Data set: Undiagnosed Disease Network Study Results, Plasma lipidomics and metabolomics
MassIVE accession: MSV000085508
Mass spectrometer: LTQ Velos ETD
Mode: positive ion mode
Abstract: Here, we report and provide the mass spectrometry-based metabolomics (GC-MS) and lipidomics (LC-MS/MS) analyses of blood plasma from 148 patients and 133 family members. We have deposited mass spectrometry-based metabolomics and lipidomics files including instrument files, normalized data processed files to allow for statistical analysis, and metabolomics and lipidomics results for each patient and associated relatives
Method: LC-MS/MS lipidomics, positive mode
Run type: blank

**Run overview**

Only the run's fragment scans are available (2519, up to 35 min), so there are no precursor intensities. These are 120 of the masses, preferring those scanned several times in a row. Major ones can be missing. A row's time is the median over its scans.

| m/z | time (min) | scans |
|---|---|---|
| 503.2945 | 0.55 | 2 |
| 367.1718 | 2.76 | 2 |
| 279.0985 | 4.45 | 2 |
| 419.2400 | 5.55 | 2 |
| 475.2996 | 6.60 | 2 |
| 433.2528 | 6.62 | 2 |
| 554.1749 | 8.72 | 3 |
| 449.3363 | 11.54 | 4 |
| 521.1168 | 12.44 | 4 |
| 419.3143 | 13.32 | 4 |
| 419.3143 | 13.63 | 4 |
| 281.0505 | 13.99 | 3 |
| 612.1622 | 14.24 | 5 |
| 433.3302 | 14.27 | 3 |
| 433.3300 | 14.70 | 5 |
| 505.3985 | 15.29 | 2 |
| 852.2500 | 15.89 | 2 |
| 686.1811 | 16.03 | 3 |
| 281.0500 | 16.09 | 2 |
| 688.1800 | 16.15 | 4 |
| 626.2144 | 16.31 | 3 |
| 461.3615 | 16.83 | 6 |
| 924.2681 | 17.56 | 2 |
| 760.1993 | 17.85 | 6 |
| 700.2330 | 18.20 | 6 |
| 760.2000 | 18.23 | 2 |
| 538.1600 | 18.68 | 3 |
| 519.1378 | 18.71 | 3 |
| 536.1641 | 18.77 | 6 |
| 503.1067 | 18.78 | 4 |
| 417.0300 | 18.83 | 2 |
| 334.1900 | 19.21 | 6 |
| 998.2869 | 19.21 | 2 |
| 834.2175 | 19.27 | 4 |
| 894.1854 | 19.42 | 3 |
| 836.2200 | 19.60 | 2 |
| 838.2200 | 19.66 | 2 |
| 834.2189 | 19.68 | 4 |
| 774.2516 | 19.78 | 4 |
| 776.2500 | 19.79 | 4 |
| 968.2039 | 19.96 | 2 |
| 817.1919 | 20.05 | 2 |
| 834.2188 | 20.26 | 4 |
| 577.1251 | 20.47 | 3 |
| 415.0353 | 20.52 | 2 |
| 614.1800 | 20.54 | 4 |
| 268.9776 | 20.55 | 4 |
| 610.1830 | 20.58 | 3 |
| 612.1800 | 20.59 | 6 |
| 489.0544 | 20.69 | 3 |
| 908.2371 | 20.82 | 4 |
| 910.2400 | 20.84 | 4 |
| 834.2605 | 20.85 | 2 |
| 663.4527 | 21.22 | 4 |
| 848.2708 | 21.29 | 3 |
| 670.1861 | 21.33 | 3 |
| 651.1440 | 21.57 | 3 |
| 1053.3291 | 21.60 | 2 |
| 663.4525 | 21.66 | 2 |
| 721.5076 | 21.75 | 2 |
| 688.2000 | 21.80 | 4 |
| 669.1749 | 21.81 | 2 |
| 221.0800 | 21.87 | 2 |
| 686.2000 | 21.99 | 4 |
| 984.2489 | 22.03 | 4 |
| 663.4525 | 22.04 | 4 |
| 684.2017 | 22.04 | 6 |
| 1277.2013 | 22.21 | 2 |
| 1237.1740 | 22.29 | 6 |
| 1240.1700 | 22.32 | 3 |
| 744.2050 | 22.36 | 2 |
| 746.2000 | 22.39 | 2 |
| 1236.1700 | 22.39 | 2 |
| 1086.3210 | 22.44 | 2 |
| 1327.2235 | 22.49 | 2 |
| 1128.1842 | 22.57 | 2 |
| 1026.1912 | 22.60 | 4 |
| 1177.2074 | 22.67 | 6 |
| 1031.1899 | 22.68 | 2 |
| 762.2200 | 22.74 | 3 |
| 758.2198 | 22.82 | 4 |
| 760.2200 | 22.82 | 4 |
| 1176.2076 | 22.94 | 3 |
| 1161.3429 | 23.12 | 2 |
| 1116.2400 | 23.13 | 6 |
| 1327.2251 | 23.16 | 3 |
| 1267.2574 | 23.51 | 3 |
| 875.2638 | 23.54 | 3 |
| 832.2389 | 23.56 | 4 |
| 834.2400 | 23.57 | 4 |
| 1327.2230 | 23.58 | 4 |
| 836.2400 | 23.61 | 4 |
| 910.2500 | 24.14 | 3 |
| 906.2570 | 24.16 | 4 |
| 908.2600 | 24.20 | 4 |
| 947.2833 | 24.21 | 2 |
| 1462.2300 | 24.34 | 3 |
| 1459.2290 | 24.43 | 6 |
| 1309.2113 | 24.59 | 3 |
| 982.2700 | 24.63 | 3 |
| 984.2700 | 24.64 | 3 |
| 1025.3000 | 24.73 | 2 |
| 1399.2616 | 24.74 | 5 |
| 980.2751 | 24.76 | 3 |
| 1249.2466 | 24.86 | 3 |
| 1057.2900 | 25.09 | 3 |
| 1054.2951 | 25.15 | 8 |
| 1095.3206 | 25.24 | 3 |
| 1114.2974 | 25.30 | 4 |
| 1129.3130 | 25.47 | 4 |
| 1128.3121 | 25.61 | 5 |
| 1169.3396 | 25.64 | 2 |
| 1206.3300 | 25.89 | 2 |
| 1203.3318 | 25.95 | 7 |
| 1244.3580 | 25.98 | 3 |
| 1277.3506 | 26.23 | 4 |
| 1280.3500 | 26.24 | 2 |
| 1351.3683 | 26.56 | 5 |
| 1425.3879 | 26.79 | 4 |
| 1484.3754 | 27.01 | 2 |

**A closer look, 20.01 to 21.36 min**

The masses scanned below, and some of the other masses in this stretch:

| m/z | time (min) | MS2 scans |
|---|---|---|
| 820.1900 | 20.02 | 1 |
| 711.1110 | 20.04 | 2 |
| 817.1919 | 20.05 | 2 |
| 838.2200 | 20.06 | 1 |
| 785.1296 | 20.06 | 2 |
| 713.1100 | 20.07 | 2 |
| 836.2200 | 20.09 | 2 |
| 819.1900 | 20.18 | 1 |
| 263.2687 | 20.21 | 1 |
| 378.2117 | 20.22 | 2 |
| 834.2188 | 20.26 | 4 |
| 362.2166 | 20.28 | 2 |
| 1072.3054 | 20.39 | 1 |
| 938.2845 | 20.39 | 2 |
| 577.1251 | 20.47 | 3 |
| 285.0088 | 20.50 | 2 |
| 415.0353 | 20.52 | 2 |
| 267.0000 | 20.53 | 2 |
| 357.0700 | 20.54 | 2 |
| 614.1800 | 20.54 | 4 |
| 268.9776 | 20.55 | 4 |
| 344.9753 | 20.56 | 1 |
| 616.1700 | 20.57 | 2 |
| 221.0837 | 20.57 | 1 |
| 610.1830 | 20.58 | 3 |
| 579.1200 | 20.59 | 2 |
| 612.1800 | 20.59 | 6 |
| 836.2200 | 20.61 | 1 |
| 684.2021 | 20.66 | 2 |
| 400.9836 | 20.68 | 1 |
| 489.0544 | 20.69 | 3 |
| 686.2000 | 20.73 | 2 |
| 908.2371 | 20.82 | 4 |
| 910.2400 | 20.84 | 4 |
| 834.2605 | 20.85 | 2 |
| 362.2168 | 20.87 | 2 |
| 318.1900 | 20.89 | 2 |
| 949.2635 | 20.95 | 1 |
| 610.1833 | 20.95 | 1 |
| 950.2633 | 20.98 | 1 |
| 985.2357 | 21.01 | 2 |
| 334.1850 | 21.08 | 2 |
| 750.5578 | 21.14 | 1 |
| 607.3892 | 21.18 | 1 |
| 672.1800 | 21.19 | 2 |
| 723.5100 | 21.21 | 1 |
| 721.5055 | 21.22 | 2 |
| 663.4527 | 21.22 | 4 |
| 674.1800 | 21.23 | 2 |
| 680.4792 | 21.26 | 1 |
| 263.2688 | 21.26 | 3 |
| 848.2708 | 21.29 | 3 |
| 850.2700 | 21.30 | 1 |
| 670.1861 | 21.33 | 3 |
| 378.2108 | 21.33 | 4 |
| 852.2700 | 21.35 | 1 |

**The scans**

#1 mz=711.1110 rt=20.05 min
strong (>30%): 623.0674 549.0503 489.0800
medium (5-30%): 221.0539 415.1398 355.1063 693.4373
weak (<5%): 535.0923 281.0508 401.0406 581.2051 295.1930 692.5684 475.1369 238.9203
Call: Likely siloxane background ion. This scan alone may not settle the call. Confidence 0.93.

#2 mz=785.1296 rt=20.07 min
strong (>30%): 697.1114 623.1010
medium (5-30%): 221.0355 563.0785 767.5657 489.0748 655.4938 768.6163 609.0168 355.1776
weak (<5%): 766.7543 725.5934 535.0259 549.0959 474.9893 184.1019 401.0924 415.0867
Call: Likely siloxane background ion. This scan alone may not settle the call. Confidence 0.93.

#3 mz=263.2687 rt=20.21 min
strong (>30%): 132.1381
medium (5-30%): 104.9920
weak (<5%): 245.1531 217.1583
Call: Best ion formula, uncertain: C14H35N2O2+. Confidence 0.74.
Peak formulas, by exact mass: m/z 132.1381 C7H18NO+

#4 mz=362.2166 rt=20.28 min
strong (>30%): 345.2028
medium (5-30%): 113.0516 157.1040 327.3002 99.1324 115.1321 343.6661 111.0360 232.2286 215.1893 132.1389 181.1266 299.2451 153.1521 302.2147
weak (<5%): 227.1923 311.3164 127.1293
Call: Composition C17H32NO7+; not identified further. This scan alone may not settle the call.

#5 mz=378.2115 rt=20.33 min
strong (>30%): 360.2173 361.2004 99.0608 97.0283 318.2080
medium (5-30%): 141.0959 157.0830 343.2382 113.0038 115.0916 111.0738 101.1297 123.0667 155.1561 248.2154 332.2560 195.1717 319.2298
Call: Best ion formula, uncertain: C17H32NO8+. This scan alone may not settle the call.

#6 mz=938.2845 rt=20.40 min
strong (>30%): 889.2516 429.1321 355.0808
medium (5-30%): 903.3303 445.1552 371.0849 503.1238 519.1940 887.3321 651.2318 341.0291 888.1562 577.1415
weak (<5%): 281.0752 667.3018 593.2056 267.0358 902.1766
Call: Likely siloxane background ion. This scan alone may not settle the call. Confidence 0.93.

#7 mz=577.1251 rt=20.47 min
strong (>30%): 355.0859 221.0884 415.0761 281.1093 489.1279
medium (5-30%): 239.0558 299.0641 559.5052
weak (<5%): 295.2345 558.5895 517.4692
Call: Likely siloxane background ion. This scan alone may not settle the call. Confidence 0.93.

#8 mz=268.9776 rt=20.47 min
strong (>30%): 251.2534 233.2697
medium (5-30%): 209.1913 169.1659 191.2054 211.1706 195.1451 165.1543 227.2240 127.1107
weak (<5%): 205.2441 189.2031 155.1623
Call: Likely inorganic or metal-containing ion. This scan alone may not settle the call. Confidence 0.78.

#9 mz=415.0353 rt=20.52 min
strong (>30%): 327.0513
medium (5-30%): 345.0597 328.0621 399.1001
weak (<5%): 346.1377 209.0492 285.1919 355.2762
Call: Likely inorganic or metal-containing ion. This scan alone may not settle the call. Confidence 0.78.

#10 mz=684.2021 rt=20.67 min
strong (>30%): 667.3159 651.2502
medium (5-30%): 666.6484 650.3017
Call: Likely siloxane background ion. This scan alone may not settle the call. Confidence 0.93.

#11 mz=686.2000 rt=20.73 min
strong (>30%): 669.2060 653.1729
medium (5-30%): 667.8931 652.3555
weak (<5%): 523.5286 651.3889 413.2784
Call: Likely siloxane background ion. This scan alone may not settle the call. Confidence 0.93.

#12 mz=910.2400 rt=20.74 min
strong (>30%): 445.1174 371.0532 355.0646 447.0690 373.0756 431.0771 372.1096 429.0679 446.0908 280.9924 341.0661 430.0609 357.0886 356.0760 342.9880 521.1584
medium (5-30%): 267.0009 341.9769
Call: Likely siloxane background ion. This scan alone may not settle the call. Confidence 0.93.

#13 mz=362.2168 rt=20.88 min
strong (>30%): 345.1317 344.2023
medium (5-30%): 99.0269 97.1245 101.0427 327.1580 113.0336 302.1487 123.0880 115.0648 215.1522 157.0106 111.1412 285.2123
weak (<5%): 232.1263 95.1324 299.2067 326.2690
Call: Composition C17H32NO7+; not identified further. This scan alone may not settle the call.

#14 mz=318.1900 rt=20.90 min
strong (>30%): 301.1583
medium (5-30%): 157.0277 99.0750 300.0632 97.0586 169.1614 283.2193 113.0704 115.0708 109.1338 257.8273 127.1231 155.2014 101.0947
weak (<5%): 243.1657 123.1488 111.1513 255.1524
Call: Composition C15H28NO6+; not identified further. This scan alone may not settle the call. Much of the strong signal is not assigned to this ion.

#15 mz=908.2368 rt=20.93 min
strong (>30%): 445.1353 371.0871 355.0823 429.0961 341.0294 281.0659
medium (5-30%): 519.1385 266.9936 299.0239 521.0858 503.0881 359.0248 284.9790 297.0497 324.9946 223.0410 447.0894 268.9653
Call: Likely siloxane background ion. This scan alone may not settle the call. Confidence 0.93.

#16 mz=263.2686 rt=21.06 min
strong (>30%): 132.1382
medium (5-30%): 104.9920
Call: Best ion formula, uncertain: C14H35N2O2+. Confidence 0.74.
Peak formulas, by exact mass: m/z 132.1382 C7H18NO+

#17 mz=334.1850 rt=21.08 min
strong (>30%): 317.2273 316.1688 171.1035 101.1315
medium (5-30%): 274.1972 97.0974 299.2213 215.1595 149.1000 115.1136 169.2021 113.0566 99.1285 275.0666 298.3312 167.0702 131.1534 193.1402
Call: Fragments with one fitting formula: 131.1534 C7H19N2+, 101.1315 C7H17+.

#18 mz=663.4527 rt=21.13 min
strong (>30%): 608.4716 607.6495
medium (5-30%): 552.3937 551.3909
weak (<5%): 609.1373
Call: Composition C42H64O4P+; not identified further. This scan alone may not settle the call. Much of the strong signal is not assigned to this ion.

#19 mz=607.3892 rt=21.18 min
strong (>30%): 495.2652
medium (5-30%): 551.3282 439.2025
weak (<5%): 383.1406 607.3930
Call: C38H56O4P+; most likely C38H55O4P as [M+H]+. No structure assigned. Confidence 0.88. Class: Organic phosphoric acids and derivatives.
Ranked candidates for C38H55O4P [M+H]+: CC(C)(C)c1ccc(OP(=O)(Oc2ccc(C(C)(C)C)cc2C(C)(C)C)Oc2ccc(C(C)(C)C)cc2C(C)(C)C)cc1 (in silico) (0.16); (2-tert-butylphenyl) bis(2,4-ditert-butylphenyl) phosphate, CC(C)(C)c1ccc(OP(=O)(Oc2ccccc2C(C)(C)C)Oc2ccc(C(C)(C)C)cc2C(C)(C)C)c(C(C)(C)C)c1 (0.04); none of these (0.80)
Peak formulas, by exact mass: m/z 439.2025 C26H32O4P+; m/z 495.2652 C30H40O4P+; m/z 551.3282 C34H48O4P+ (loss of C4H8); m/z 607.3930 precursor

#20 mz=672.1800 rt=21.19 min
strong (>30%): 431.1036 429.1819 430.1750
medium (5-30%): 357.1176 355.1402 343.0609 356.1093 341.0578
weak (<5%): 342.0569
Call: Likely siloxane background ion. This scan alone may not settle the call. Confidence 0.93.

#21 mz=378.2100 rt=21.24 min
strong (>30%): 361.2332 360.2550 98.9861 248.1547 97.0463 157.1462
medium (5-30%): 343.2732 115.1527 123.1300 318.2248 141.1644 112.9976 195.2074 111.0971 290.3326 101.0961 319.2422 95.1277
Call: Fragments with one fitting formula: 141.1644 C10H21+.

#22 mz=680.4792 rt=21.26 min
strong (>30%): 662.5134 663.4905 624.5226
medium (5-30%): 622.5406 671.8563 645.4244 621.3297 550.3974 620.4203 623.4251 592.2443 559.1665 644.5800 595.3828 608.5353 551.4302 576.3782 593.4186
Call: Best ion formula, uncertain: C42H67NO4P+. This ion alone may not settle the call.

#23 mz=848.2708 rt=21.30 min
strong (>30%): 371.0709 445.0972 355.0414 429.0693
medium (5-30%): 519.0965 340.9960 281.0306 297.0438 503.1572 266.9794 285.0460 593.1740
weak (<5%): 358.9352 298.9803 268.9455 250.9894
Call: Likely siloxane background ion. This scan alone may not settle the call. Confidence 0.93.

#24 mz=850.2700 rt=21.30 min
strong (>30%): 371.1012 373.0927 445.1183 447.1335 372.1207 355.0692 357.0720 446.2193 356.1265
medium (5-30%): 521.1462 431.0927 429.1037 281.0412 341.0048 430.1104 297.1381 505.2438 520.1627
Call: Likely siloxane background ion. This scan alone may not settle the call. Confidence 0.93.

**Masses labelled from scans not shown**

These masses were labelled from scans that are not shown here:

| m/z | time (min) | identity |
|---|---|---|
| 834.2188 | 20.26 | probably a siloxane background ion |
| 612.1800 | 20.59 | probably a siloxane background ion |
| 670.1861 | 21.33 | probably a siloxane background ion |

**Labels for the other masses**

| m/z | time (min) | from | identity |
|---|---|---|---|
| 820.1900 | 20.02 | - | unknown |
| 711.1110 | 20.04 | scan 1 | probably a siloxane background ion |
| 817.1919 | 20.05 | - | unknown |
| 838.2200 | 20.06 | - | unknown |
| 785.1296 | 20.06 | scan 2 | probably a siloxane background ion |
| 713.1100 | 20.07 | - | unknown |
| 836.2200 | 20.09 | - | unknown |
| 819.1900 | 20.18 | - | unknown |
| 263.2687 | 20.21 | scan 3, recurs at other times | tentatively C14H35N2O2+ (perhaps background, or a peak's tail) |
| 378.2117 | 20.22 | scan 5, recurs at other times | tentatively C17H32NO8+ (perhaps background, or a peak's tail) |
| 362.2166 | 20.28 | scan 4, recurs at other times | probably C17H32NO7+ (perhaps background, or a peak's tail) |
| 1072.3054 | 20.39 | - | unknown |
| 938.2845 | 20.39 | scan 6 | probably a siloxane background ion |
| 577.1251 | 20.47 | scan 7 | probably a siloxane background ion |
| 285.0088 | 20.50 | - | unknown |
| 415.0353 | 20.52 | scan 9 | probably an inorganic or metal-containing ion |
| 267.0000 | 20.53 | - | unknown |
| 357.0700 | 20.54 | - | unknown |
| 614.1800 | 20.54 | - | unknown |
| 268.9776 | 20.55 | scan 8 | probably an inorganic or metal-containing ion |
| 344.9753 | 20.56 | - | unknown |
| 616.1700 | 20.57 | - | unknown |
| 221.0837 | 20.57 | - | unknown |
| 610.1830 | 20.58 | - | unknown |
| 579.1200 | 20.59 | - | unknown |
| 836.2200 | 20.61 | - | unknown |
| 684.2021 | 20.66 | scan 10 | probably a siloxane background ion |
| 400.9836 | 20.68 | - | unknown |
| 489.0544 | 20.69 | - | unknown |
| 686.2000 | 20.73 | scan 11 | probably a siloxane background ion |
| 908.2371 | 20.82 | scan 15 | probably a siloxane background ion |
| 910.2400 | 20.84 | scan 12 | probably a siloxane background ion |
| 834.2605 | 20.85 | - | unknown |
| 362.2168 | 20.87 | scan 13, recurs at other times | probably C17H32NO7+ (perhaps background, or a peak's tail) |
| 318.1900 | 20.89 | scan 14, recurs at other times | probably C15H28NO6+ (the spectrum may be mixed) (perhaps background, or a peak's tail) |
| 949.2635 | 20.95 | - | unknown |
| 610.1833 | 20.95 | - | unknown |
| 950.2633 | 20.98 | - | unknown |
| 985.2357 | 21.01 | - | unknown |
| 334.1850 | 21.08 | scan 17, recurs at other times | unknown (perhaps background, or a peak's tail) |
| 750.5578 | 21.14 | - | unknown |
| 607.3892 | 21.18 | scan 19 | probably C38H55O4P [M+H]+ |
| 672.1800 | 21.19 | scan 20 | probably a siloxane background ion |
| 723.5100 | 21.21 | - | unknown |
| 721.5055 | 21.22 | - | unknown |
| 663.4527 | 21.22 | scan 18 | probably C42H64O4P+ (the spectrum may be mixed) |
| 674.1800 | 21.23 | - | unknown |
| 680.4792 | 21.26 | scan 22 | tentatively C42H67NO4P+ |
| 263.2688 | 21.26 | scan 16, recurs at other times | tentatively C14H35N2O2+ (perhaps background, or a peak's tail) |
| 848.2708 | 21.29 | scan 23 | probably a siloxane background ion |
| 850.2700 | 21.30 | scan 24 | probably a siloxane background ion |
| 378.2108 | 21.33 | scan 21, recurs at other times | unknown (perhaps background, or a peak's tail) |
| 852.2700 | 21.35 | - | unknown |